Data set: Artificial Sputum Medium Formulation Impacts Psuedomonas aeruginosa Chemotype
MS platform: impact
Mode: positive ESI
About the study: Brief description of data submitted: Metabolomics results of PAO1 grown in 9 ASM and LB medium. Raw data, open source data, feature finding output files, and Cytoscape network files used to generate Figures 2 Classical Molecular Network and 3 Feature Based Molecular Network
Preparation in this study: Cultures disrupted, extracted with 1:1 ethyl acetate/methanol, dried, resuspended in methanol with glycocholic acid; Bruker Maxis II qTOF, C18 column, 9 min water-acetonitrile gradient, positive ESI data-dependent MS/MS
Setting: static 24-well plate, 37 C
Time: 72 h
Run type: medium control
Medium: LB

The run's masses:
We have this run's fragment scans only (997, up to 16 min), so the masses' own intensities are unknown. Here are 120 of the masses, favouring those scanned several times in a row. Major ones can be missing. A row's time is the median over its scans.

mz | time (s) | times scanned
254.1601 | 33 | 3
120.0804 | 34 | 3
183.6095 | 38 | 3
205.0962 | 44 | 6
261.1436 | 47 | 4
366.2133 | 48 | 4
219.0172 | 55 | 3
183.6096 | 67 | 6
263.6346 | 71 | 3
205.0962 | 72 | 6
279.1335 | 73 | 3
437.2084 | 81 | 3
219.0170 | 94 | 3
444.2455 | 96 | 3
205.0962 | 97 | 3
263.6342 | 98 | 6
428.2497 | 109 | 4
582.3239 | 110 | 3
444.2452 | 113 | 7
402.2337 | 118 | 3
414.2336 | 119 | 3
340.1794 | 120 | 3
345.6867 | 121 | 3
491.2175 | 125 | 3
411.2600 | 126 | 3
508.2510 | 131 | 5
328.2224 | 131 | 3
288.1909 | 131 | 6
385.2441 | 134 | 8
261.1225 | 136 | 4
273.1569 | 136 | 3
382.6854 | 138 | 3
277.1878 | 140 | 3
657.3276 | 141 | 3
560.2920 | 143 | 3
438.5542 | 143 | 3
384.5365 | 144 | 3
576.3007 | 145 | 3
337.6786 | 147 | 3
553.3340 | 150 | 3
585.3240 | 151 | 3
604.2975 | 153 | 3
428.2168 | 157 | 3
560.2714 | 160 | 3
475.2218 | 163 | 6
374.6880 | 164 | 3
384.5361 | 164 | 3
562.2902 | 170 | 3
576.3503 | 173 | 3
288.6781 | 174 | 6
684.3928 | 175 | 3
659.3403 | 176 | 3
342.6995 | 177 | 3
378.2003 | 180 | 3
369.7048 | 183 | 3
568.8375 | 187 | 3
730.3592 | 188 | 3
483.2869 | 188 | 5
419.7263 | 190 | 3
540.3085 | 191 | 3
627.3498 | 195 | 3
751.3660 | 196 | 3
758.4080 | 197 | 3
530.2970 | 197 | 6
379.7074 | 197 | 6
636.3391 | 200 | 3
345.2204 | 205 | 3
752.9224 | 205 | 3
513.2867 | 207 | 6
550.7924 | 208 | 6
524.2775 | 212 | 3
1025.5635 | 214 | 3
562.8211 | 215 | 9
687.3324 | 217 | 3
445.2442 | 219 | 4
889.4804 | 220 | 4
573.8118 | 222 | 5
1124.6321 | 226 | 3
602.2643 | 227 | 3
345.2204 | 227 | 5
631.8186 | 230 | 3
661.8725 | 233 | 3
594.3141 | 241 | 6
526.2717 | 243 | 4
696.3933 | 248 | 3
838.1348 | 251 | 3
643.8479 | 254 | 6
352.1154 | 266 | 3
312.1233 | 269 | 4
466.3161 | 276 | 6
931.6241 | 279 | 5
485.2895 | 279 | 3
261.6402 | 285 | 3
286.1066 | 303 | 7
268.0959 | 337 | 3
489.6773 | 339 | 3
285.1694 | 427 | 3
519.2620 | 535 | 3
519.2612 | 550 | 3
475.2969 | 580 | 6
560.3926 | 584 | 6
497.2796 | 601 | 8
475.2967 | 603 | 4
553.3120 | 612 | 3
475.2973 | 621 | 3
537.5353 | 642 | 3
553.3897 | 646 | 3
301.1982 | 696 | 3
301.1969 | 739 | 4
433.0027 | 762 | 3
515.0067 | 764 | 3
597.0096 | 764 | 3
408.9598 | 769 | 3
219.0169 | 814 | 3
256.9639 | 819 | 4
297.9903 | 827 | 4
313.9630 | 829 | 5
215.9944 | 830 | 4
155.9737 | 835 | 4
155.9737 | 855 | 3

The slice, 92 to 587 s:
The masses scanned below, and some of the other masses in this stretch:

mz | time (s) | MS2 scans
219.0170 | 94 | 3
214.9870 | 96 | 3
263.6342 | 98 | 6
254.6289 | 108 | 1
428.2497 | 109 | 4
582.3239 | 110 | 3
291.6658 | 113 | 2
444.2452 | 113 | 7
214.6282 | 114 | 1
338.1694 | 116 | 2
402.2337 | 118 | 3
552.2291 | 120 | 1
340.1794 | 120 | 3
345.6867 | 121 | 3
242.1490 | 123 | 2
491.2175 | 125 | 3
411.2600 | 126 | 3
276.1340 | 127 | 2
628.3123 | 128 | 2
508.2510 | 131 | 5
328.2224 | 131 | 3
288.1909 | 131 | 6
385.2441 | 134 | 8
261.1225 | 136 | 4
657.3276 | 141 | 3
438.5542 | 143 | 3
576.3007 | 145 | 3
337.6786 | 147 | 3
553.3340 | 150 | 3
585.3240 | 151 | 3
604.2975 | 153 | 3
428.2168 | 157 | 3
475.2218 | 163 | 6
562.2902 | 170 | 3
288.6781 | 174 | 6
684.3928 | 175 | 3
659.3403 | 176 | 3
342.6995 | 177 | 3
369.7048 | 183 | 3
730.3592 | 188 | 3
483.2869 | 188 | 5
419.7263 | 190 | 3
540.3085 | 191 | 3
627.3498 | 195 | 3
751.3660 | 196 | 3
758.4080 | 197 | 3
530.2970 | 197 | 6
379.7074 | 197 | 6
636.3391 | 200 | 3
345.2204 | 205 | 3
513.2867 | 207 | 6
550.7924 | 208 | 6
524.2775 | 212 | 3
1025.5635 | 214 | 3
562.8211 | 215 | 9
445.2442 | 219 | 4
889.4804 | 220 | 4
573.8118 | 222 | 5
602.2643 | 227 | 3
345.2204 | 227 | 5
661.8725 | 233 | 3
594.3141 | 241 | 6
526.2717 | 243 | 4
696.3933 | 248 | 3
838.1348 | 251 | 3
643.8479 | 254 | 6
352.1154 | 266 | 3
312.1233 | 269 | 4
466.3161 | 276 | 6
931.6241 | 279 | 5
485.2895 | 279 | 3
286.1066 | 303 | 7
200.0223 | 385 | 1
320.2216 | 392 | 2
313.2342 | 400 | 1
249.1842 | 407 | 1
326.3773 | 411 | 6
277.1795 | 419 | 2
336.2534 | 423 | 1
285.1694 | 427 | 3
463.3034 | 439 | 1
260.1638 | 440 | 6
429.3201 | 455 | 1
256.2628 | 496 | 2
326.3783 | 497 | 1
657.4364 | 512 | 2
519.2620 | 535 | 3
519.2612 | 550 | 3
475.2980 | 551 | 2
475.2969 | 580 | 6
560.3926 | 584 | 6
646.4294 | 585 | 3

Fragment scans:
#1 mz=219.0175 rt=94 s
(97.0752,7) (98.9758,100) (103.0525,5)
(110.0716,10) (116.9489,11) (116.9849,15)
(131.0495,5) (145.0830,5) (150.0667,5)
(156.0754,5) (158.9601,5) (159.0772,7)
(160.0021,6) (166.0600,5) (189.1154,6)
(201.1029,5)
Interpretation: Reads as inorganic or metal-containing ion. A better scan would help confirm this. Estimated probability 0.78.

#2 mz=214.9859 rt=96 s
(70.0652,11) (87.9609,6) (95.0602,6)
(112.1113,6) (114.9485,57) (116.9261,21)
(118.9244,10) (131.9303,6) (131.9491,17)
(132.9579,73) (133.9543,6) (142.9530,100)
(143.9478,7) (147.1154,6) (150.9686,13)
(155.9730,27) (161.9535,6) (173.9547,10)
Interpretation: Reads as inorganic or metal-containing ion. Estimated probability 0.80.

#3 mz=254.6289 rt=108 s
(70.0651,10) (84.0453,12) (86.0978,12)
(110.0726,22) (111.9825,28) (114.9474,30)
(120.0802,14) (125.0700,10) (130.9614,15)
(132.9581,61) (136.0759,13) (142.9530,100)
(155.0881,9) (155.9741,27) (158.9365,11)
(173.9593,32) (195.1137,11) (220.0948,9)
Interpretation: Reads as inorganic or metal-containing ion. A better scan would help confirm this. Estimated probability 0.78.

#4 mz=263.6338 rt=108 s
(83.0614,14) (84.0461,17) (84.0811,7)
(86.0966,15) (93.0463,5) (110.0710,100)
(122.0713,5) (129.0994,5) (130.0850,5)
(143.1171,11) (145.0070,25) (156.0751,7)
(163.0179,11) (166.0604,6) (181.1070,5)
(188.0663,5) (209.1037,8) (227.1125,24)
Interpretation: Unknown.

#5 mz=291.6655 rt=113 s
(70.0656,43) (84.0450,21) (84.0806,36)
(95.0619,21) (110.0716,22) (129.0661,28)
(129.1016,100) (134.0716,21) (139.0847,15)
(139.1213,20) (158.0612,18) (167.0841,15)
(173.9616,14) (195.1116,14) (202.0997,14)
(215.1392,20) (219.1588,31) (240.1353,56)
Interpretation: Small ions: 84.0806 C5H10N+, 84.0450 C4H6NO+, 70.0656 C4H8N+.

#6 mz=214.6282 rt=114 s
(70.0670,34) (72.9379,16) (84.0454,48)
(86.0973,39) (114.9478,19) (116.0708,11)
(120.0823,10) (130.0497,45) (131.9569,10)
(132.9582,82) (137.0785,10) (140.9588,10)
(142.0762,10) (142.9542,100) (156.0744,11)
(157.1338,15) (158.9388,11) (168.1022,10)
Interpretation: No annotation.

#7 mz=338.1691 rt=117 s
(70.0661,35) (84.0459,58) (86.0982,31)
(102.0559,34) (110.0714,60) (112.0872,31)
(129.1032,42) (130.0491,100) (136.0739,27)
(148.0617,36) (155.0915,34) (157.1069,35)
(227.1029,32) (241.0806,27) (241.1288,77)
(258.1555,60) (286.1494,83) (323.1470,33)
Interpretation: Ion formula probably C14H25N3NaO5+. Another ion of the same compound would help confirm this. Estimated probability 0.66.
Peaks: m/z 70.0661 C4H8N+; m/z 84.0459 C4H6NO+; m/z 102.0559 C4H8NO2+; m/z 110.0714 C5H8N3+; m/z 112.0872 C5H10N3+; m/z 129.1032 C6H13N2O+; m/z 130.0491 C5H8NO3+; m/z 136.0739 C6H11NNaO+; m/z 148.0617 C5H10NO4+ (C9H15N2NaO lost); m/z 258.1555 C13H21N3NaO+ (CH4O4 lost)

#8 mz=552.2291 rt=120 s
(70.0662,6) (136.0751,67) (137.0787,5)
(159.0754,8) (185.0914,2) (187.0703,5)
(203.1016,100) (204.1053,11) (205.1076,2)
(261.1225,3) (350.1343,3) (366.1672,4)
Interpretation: Tentatively CC(NC(=O)C(N)CC(=O)O)C(=O)NC(Cc1ccc(O)cc1)C(=O)N1CCCC1C(=O)NC(CO)C(=O)O or a related isomer (C24H33N5O10, [M+H]+). Estimated probability 0.52. Class: Polypeptides.
Peaks: m/z 70.0662 C4H8N+; m/z 136.0751 C8H10NO+; m/z 159.0754 C6H11N2O3+; m/z 187.0703 C7H11N2O4+; m/z 203.1016 C8H15N2O4+
Ranked candidates for C24H33N5O10 [M+H]+: 0.24 CC(NC(=O)C(N)CC(=O)O)C(=O)NC(Cc1ccc(O)cc1)C(=O)N1CCCC1C(=O)NC(CO)C(=O)O; 0.03 NCC(=O)NC(CCC(=O)O)C(=O)NC(Cc1ccc(O)cc1)C(=O)N1CCCC1C(=O)NC(CO)C(=O)O (in silico); 0.73 none of these

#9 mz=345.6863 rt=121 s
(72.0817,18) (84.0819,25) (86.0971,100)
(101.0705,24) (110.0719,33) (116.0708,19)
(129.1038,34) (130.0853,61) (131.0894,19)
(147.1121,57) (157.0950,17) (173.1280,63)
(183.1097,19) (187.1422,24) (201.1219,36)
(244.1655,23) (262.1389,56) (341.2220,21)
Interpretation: Small ions: 116.0708 C5H10NO2+, 101.0705 C4H9N2O+, 86.0971 C5H12N+, 84.0819 C5H10N+, 72.0817 C4H10N+.

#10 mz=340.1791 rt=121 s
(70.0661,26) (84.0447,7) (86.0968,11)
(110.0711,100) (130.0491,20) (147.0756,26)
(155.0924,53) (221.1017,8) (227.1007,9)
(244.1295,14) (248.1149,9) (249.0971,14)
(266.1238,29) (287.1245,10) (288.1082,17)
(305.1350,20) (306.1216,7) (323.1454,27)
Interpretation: Reads as metal adduct ion. Estimated probability 0.62.

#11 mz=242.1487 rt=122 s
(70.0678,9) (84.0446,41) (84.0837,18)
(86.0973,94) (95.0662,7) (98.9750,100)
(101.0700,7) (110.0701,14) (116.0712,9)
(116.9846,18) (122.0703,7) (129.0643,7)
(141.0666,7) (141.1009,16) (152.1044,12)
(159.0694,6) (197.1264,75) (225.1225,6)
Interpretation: Ion C11H20N3O3+, likely [M+H]+ of C11H19N3O3; structure open. Estimated probability 0.77.
Peaks: m/z 84.0446 C4H6NO+ (C7H14N2O2 lost); m/z 86.0973 C5H12N+ (C6H8N2O3 lost); m/z 101.0700 C4H9N2O+ (C7H11NO2 lost); m/z 110.0701 C5H8N3+ (C6H12O3 lost); m/z 116.0712 C5H10NO2+ (C6H10N2O lost); m/z 122.0703 C6H8N3+ (C5H12O3 lost); m/z 129.0643 C5H9N2O2+ (C6H11NO lost); m/z 141.0666 C6H9N2O2+ (C5H11NO lost); m/z 141.1009 C7H13N2O+ (C4H7NO2 lost); m/z 152.1044 C4H14N3O3+ (C7H6 lost); m/z 197.1264 C10H17N2O2+ (CH3NO lost); m/z 225.1225 C11H17N2O3+ (NH3 lost)
Ranked candidates for C11H19N3O3 [M+H]+: 0.51 CC(C)CC1NC(=O)C(CCC(N)=O)NC1=O; 0.03 3-(5-butan-2-yl-3,6-dioxopiperazin-2-yl)propanamide, CCC(C)C1NC(=O)C(CCC(N)=O)NC1=O (in silico); 0.46 none of these

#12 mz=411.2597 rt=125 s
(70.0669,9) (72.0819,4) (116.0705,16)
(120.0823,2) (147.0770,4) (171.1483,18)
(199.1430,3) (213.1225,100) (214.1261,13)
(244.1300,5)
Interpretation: [M+H]+ of C20H34N4O5; probably CC(C)C(N)C(=O)NC(C(=O)N1CCCC1C(=O)N1CCCC1C(=O)O)C(C)C or a near isomer. Estimated probability 0.75. Class: Polypeptides.
Peaks: m/z 72.0819 C4H10N+; m/z 116.0705 C5H10NO2+; m/z 171.1483 C9H19N2O+; m/z 213.1225 C10H17N2O3+ (C10H18N2O2 lost); m/z 244.1300 C10H18N3O4+ (C10H17NO lost)

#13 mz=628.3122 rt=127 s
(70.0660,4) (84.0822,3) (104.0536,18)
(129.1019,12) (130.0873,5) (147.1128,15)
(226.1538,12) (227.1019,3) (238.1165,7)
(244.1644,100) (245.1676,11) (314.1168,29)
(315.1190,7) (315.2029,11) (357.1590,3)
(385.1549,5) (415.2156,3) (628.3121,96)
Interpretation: Ion C27H46N7O8S+, likely [M+H]+ of C27H45N7O8S; structure open. Estimated probability 0.87.
Peaks: m/z 104.0536 C4H10NS+; m/z 129.1019 C6H13N2O+; m/z 130.0873 C6H12NO2+; m/z 147.1128 C6H15N2O2+; m/z 226.1538 C11H20N3O2+; m/z 244.1644 C11H22N3O3+; m/z 315.2029 C14H27N4O4+; m/z 385.1549 C16H25N4O5S+; m/z 628.3121 C27H46N7O8S+ precursor
Ranked candidates for C27H45N7O8S [M+H]+: 0.19 CSCCC(NC(=O)C(C)NC(=O)C1CCC(=O)N1)C(=O)NC(C)C(=O)N1CCCC1C(=O)NC(CCCCN)C(=O)O (in silico); 0.81 none of these

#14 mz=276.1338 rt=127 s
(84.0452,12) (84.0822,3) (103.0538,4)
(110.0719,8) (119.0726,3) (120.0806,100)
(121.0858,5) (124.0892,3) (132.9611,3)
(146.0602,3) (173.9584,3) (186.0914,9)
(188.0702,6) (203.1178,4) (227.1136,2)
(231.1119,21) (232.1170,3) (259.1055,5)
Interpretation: Tentatively Cyclo(S-Phe-S-Gln), NC(=O)CCC1NC(=O)C(Cc2ccccc2)NC1=O or a related isomer (C14H17N3O3, [M+H]+). Estimated probability 0.63. Class: Carboxylic acids and derivatives.
Peaks: m/z 84.0452 C4H6NO+ (C10H12N2O2 lost); m/z 103.0538 C8H7+ (C6H11N3O3 lost); m/z 110.0719 C5H8N3+ (C9H10O3 lost); m/z 120.0806 C8H10N+ (C6H8N2O3 lost); m/z 186.0914 C12H12NO+ (C2H6N2O2 lost); m/z 188.0702 C11H10NO2+ (C3H8N2O lost); m/z 231.1119 C13H15N2O2+ (CH3NO lost); m/z 259.1055 C14H15N2O3+ (NH3 lost)

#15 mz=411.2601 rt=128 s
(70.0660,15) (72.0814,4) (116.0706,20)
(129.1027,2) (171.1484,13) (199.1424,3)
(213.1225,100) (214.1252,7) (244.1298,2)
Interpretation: [M+H]+ of C20H34N4O5; probably CC(C)C(N)C(=O)NC(C(=O)N1CCCC1C(=O)N1CCCC1C(=O)O)C(C)C or a near isomer. Estimated probability 0.75. Class: Polypeptides.
Peaks: m/z 70.0660 C4H8N+; m/z 116.0706 C5H10NO2+; m/z 171.1484 C9H19N2O+; m/z 213.1225 C10H17N2O3+ (C10H18N2O2 lost)

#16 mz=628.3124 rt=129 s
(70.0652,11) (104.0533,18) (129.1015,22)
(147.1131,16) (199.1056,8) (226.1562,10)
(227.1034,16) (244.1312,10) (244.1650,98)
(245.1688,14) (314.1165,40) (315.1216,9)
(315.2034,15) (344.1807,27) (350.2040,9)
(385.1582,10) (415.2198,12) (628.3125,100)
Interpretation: Ion C27H46N7O8S+, likely [M+H]+ of C27H45N7O8S; structure open. Estimated probability 0.90. Class: Polypeptides. A better scan would help confirm this.
Peaks: m/z 70.0652 C4H8N+; m/z 104.0533 C4H10NS+; m/z 129.1015 C6H13N2O+; m/z 147.1131 C6H15N2O2+; m/z 244.1650 C11H22N3O3+; m/z 385.1582 C17H25N2O8+; m/z 628.3125 C27H46N7O8S+ precursor
Ranked candidates for C27H45N7O8S [M+H]+: 0.18 CSCCC(NC(=O)C(C)NC(=O)C1CCC(=O)N1)C(=O)NC(C)C(=O)N1CCCC1C(=O)NC(CCCCN)C(=O)O (in silico); 0.82 none of these

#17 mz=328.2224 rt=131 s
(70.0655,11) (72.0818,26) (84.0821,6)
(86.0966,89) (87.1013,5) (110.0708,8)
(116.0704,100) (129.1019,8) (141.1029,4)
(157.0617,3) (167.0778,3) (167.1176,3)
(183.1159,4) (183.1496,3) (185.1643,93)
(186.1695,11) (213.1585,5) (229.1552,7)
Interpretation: Ion C16H30N3O4+, likely [M+H]+ of C16H29N3O4; structure open. Estimated probability 0.97. Class: Carboxylic acids and derivatives.
Peaks: m/z 70.0655 C4H8N+; m/z 72.0818 C4H10N+; m/z 84.0821 C5H10N+; m/z 86.0966 C5H12N+; m/z 110.0708 C5H8N3+; m/z 116.0704 C5H10NO2+; m/z 129.1019 C6H13N2O+ (C10H17NO3 lost); m/z 185.1643 C10H21N2O+ (C6H9NO3 lost); m/z 213.1585 C11H21N2O2+ (C5H9NO2 lost); m/z 229.1552 C11H21N2O3+ (C5H9NO lost)
Ranked candidates for C16H29N3O4 [M+H]+: 0.10 Ile-Val-Pro, CCC(C)C(N)C(=O)NC(C(=O)N1CCCC1C(=O)O)C(C)C; 0.08 Val-Ile-Pro, CCC(C)C(NC(=O)C(N)C(C)C)C(=O)N1CCCC1C(=O)O; 0.06 Leu-Val-Pro, CC(C)CC(N)C(=O)NC(C(=O)N1CCCC1C(=O)O)C(C)C; 0.04 Val-Leu-Pro, CC(C)CC(NC(=O)C(N)C(C)C)C(=O)N1CCCC1C(=O)O; 0.72 none of these

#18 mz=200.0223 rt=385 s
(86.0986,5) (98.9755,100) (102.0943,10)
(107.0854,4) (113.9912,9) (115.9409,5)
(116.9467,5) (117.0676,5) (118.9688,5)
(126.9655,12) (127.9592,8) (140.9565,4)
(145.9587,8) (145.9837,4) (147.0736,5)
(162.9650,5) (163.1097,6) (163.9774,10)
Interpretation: Reads as inorganic or metal-containing ion. A better scan would help confirm this. Estimated probability 0.78.

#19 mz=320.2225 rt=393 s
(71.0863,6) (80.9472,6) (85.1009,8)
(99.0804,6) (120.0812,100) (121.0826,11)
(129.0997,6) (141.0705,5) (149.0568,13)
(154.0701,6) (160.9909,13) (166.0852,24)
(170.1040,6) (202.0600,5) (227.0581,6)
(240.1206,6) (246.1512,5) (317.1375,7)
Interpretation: [M+H]+ of C19H29NO3; probably Phe-C10:0, CCCCCCCCCC(=O)NC(Cc1ccccc1)C(=O)O or a near isomer. Estimated probability 0.74. Class: Carboxylic acids and derivatives.
Peaks: m/z 71.0863 C5H11+; m/z 85.1009 C6H13+; m/z 99.0804 C6H11O+; m/z 120.0812 C8H10N+; m/z 141.0705 C11H9+; m/z 166.0852 C9H12NO2+ (C10H18O lost)
Ranked candidates for C19H29NO3 [M+H]+: 0.34 Phe-C10:0, CCCCCCCCCC(=O)NC(Cc1ccccc1)C(=O)O; 0.07 2-(3,7-dimethyloctanoylamino)-3-phenylpropanoic acid, CC(C)CCCC(C)CC(=O)NC(Cc1ccccc1)C(=O)O; 0.59 none of these

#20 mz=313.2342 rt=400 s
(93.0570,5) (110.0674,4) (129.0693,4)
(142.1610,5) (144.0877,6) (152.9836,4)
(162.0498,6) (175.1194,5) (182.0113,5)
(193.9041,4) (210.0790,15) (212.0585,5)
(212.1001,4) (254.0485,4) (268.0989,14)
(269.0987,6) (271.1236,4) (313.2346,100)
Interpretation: No confident match or formula.

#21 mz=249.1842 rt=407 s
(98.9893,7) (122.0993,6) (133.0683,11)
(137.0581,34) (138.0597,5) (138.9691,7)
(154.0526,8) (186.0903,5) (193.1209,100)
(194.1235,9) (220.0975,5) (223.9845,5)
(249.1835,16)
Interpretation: Ion formula probably C16H25O2+. A better scan would help confirm this. Estimated probability 0.79.
Peaks: m/z 137.0581 C8H9O2+ (C8H16 lost); m/z 193.1209 C12H17O2+ (C4H8 lost); m/z 249.1835 C16H25O2+ precursor

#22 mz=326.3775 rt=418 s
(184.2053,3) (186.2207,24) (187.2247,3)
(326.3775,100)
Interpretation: [M]+ of C22H48N; probably Didecyl-dimethylammonium, CCCCCCCCCC[N+](C)(C)CCCCCCCCCC or a near isomer. Estimated probability 0.81. Class: Organonitrogen compounds.
Peaks: m/z 184.2053 C12H26N+ (C10H22 lost); m/z 186.2207 C12H28N+ (C10H20 lost); m/z 326.3775 C22H48N+ precursor

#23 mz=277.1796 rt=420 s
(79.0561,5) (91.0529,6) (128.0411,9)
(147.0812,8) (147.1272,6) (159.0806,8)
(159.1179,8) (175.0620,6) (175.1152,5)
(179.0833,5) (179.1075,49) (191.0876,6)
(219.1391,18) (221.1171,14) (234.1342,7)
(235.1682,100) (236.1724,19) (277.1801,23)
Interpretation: Ion C17H25O3+, likely [M+H]+ of C17H24O3; structure open. Estimated probability 0.85.
Peaks: m/z 91.0529 C7H7+ (C10H18O3 lost); m/z 147.0812 C10H11O+ (C7H14O2 lost); m/z 159.0806 C11H11O+ (C6H14O2 lost); m/z 159.1179 C12H15+ (C5H10O3 lost); m/z 179.1075 C11H15O2+ (C6H10O lost); m/z 219.1391 C14H19O2+ (C3H6O lost); m/z 221.1171 C13H17O3+ (C4H8 lost); m/z 235.1682 C15H23O2+ (C2H2O lost); m/z 277.1801 C17H25O3+ precursor
Ranked candidates for C17H24O3 [M+H]+: 0.11 (2,6-ditert-butyl-4-formylphenyl) acetate, CC(=O)Oc1c(C(C)(C)C)cc(C=O)cc1C(C)(C)C; 0.89 none of these

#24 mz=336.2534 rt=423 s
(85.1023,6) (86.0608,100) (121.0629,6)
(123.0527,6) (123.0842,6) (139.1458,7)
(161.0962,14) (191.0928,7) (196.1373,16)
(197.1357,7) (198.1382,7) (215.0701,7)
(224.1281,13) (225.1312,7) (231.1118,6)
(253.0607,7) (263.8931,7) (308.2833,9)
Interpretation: Ion formula probably C20H34NO3+. Estimated probability 0.79.
Peaks: m/z 85.1023 C6H13+; m/z 86.0608 C4H8NO+; m/z 161.0962 C11H13O+ (C9H21NO2 lost); m/z 224.1281 C12H18NO3+ (C8H16 lost)

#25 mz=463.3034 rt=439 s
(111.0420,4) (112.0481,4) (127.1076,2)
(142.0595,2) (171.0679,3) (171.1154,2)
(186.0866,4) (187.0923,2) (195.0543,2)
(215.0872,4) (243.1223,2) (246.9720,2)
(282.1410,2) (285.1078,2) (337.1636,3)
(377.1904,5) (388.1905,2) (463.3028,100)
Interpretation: Ion formula probably C27H43O6+.

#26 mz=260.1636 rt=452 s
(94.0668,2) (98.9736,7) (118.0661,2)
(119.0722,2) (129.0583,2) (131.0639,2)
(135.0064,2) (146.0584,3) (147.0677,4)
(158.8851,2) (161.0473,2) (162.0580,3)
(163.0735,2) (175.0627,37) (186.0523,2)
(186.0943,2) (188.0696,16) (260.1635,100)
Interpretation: Tentatively 2-heptyl-3-hydroxy-4(1H)-Quinolone, CCCCCCCc1nc2ccccc2c(O)c1O (C16H21NO2, [M+H]+). Estimated probability 0.60. Class: Quinolines and derivatives.
Peaks: m/z 118.0661 C8H8N+ (C8H14O2 lost); m/z 146.0584 C9H8NO+ (C7H14O lost); m/z 188.0696 C11H10NO2+ (C5H12 lost); m/z 260.1635 C16H22NO2+ precursor
Ranked candidates for C16H21NO2 [M+H]+: 0.60 2-heptyl-3-hydroxy-4(1H)-Quinolone, CCCCCCCc1nc2ccccc2c(O)c1O; 0.05 2-heptan-2-yl-3-hydroxy-1H-quinolin-4-one, CCCCCC(C)c1[nH]c2ccccc2c(=O)c1O; 0.35 none of these

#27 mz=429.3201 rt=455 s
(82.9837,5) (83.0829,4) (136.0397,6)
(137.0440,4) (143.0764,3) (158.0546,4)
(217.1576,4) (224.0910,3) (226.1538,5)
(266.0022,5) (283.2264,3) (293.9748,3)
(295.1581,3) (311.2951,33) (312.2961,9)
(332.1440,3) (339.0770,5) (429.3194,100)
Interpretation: Not annotated.

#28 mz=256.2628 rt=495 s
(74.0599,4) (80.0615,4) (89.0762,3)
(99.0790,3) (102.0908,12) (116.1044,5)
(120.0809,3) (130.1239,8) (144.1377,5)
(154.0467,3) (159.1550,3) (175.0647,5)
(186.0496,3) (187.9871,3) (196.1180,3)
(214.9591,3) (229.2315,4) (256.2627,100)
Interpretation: Ion formula probably C16H34NO+.

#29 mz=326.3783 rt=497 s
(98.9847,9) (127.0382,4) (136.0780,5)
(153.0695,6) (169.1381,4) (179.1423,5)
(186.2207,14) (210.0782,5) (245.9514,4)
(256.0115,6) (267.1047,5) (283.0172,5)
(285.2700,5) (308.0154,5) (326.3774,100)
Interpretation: Tentatively Didecyl-dimethylammonium, CCCCCCCCCC[N+](C)(C)CCCCCCCCCC or a related isomer (C22H48N, [M]+).

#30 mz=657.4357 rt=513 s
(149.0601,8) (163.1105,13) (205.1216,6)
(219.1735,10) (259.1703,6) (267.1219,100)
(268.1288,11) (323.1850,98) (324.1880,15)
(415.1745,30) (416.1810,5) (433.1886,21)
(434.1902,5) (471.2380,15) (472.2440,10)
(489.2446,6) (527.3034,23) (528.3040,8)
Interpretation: Tentatively CC(C)(C)c1cc(CCC(=O)OCC(CO)(CO)COC(=O)CCc2cc(C(C)(C)C)c(O)c(C(C)(C)C)c2)cc(C(C)(C)C)c1O (C39H60O8, [M+H]+). Estimated probability 0.64. Class: Benzene and substituted derivatives.
Peaks: m/z 149.0601 C9H9O2+; m/z 163.1105 C11H15O+; m/z 205.1216 C13H17O2+; m/z 219.1735 C15H23O+; m/z 259.1703 C17H23O2+; m/z 267.1219 C14H19O5+; m/z 323.1850 C18H27O5+; m/z 415.1745 C23H27O7+; m/z 433.1886 C23H29O8+; m/z 471.2380 C27H35O7+ (C12H26O lost); m/z 489.2446 C27H37O8+ (C12H24 lost); m/z 527.3034 C31H43O7+ (C8H18O lost)
Ranked candidates for C39H60O8 [M+H]+: 0.64 CC(C)(C)c1cc(CCC(=O)OCC(CO)(CO)COC(=O)CCc2cc(C(C)(C)C)c(O)c(C(C)(C)C)c2)cc(C(C)(C)C)c1O; 0.07 CC(C)(C)c1cc(CCC(=O)OCC(C)(COC(=O)CCc2cc(C(C)(C)C)c(O)c(C(C)(C)C)c2)C(O)O)cc(C(C)(C)C)c1O; 0.29 none of these

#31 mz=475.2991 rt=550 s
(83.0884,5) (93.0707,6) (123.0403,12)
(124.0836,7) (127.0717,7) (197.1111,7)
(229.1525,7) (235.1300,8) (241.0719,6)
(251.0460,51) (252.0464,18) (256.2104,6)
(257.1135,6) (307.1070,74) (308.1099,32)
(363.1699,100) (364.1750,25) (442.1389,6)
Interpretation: Ion C28H44O4P+, likely [M+H]+ of C28H43O4P; structure open. Estimated probability 0.86. Class: Organic phosphoric acids and derivatives.
Peaks: m/z 93.0707 C7H9+; m/z 251.0460 C12H12O4P+; m/z 307.1070 C16H20O4P+ (C12H24 lost); m/z 363.1699 C20H28O4P+ (C8H16 lost)

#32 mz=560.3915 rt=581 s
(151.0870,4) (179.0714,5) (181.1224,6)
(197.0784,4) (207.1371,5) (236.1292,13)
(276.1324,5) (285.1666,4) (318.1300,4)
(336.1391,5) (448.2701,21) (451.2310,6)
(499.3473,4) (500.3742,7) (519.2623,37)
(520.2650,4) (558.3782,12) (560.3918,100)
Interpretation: Ion formula probably C33H54NO6+. A better scan would help confirm this.

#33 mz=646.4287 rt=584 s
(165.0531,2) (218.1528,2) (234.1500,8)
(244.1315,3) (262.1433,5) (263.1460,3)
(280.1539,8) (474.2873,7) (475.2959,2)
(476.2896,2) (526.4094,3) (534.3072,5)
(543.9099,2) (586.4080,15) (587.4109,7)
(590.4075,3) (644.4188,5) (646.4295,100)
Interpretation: Ion C35H61NNaO8+, likely [M+Na]+ of C35H61NO8; structure open. A better scan would help confirm this. Estimated probability 0.72.
Peaks: m/z 234.1500 C14H20NO2+; m/z 263.1460 C12H23O6+; m/z 534.3072 C27H45NNaO8+ (C8H16 lost); m/z 586.4080 C33H57NNaO6+ (C2H4O2 lost); m/z 646.4295 C35H61NNaO8+ precursor

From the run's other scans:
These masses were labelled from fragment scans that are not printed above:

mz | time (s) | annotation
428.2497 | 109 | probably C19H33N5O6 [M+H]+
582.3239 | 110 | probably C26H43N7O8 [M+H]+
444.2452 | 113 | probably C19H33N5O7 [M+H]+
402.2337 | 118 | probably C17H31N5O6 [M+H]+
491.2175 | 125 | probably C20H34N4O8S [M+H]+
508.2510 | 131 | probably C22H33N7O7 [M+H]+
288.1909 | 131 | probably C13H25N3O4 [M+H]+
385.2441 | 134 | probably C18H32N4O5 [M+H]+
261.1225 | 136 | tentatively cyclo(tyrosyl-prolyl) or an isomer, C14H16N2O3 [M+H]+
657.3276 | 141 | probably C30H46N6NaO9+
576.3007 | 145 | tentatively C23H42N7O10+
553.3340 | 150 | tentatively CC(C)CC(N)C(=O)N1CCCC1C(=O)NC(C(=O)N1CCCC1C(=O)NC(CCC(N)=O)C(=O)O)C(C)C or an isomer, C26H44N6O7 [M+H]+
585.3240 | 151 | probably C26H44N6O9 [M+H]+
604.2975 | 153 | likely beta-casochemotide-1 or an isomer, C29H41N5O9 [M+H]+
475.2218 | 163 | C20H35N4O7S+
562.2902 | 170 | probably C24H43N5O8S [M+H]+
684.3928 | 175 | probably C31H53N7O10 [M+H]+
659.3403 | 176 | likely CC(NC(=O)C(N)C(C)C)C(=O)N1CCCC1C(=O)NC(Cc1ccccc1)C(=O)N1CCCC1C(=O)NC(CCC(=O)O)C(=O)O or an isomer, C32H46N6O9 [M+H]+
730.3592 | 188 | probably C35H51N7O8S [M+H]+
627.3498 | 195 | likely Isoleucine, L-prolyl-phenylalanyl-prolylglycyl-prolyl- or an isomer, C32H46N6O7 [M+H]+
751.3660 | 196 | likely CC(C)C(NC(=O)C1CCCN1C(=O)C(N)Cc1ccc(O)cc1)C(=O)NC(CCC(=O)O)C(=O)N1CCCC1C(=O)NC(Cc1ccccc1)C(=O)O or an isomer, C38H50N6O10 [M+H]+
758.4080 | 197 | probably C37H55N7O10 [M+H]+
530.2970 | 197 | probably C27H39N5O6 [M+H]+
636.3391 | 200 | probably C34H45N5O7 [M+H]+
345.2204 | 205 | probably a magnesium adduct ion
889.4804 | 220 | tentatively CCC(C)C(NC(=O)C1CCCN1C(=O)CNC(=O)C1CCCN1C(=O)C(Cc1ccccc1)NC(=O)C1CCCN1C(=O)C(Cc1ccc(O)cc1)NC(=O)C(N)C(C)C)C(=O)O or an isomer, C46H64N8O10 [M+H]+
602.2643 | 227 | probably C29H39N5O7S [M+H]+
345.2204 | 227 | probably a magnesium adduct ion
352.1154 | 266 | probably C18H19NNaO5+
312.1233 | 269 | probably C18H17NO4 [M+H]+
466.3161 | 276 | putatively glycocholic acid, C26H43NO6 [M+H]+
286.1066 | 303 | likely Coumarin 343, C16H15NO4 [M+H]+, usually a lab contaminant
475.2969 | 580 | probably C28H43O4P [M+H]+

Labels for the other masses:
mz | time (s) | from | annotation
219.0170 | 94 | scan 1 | probably an inorganic or metal-containing ion
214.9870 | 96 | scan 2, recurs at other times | probably an inorganic or metal-containing ion (perhaps background, or a peak's tail)
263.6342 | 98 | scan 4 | unknown
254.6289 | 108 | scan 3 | probably an inorganic or metal-containing ion
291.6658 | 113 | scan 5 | unknown
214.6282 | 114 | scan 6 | unknown
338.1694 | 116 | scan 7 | tentatively C14H25N3NaO5+
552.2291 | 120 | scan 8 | tentatively CC(NC(=O)C(N)CC(=O)O)C(=O)NC(Cc1ccc(O)cc1)C(=O)N1CCCC1C(=O)NC(CO)C(=O)O or an isomer, C24H33N5O10 [M+H]+
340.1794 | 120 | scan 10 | probably a metal adduct ion
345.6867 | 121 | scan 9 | unknown
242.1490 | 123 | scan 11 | probably C11H19N3O3 [M+H]+
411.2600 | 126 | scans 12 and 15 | likely CC(C)C(N)C(=O)NC(C(=O)N1CCCC1C(=O)N1CCCC1C(=O)O)C(C)C or an isomer, C20H34N4O5 [M+H]+
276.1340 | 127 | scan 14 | tentatively Cyclo(S-Phe-S-Gln) or an isomer, C14H17N3O3 [M+H]+
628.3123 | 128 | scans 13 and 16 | probably C27H45N7O8S [M+H]+
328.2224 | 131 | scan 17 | probably C16H29N3O4 [M+H]+
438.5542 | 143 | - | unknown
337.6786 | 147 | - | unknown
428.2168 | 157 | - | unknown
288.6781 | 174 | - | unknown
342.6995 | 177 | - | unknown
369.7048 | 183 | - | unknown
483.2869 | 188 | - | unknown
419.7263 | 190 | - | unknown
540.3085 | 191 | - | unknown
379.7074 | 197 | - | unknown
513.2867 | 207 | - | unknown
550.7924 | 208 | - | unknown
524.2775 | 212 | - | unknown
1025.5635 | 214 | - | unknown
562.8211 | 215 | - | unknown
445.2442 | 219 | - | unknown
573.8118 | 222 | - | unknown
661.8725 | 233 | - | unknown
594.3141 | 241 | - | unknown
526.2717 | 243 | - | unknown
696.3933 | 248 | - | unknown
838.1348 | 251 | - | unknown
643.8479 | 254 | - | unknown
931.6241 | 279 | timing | probably [2M+H]+ of the molecule that gives 466.3161 (putatively glycocholic acid)
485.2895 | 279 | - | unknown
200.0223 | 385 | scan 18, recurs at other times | probably an inorganic or metal-containing ion (perhaps background, or a peak's tail)
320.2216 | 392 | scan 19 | likely Phe-C10:0 or an isomer, C19H29NO3 [M+H]+
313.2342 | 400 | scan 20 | unknown
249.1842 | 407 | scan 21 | tentatively C16H25O2+
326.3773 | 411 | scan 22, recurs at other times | likely Didecyl-dimethylammonium or an isomer, C22H48N [M]+, usually a lab contaminant (perhaps background, or a peak's tail)
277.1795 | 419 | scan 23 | probably C17H24O3 [M+H]+
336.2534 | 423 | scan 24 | tentatively C20H34NO3+
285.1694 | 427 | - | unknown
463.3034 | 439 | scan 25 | tentatively C27H43O6+
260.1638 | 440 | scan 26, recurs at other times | tentatively 2-heptyl-3-hydroxy-4(1H)-Quinolone, C16H21NO2 [M+H]+ (perhaps background, or a peak's tail)
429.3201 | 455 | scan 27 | unknown
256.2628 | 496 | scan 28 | tentatively C16H34NO+
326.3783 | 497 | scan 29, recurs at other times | tentatively Didecyl-dimethylammonium or an isomer, C22H48N [M]+, usually a lab contaminant (perhaps background, or a peak's tail)
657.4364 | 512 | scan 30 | tentatively CC(C)(C)c1cc(CCC(=O)OCC(CO)(CO)COC(=O)CCc2cc(C(C)(C)C)c(O)c(C(C)(C)C)c2)cc(C(C)(C)C)c1O, C39H60O8 [M+H]+, usually a lab contaminant
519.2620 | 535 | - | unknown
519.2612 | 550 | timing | probably [M+2Na-H]+ of the molecule that gives 475.2980 (C28H43O4P)
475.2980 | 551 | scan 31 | probably C28H43O4P [M+H]+
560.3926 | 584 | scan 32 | tentatively C33H54NO6+
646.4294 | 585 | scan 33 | probably C35H61NO8 [M+Na]+

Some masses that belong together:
- At 276 s, 2 masses probably come from one molecule, putatively glycocholic acid (C26H43NO6): 466.3161 [M+H]+ and 931.6241 [2M+H]+.
- At 551 s, 2 masses probably come from one molecule, C28H43O4P: 475.2980 [M+H]+ and 519.2612 [M+2Na-H]+.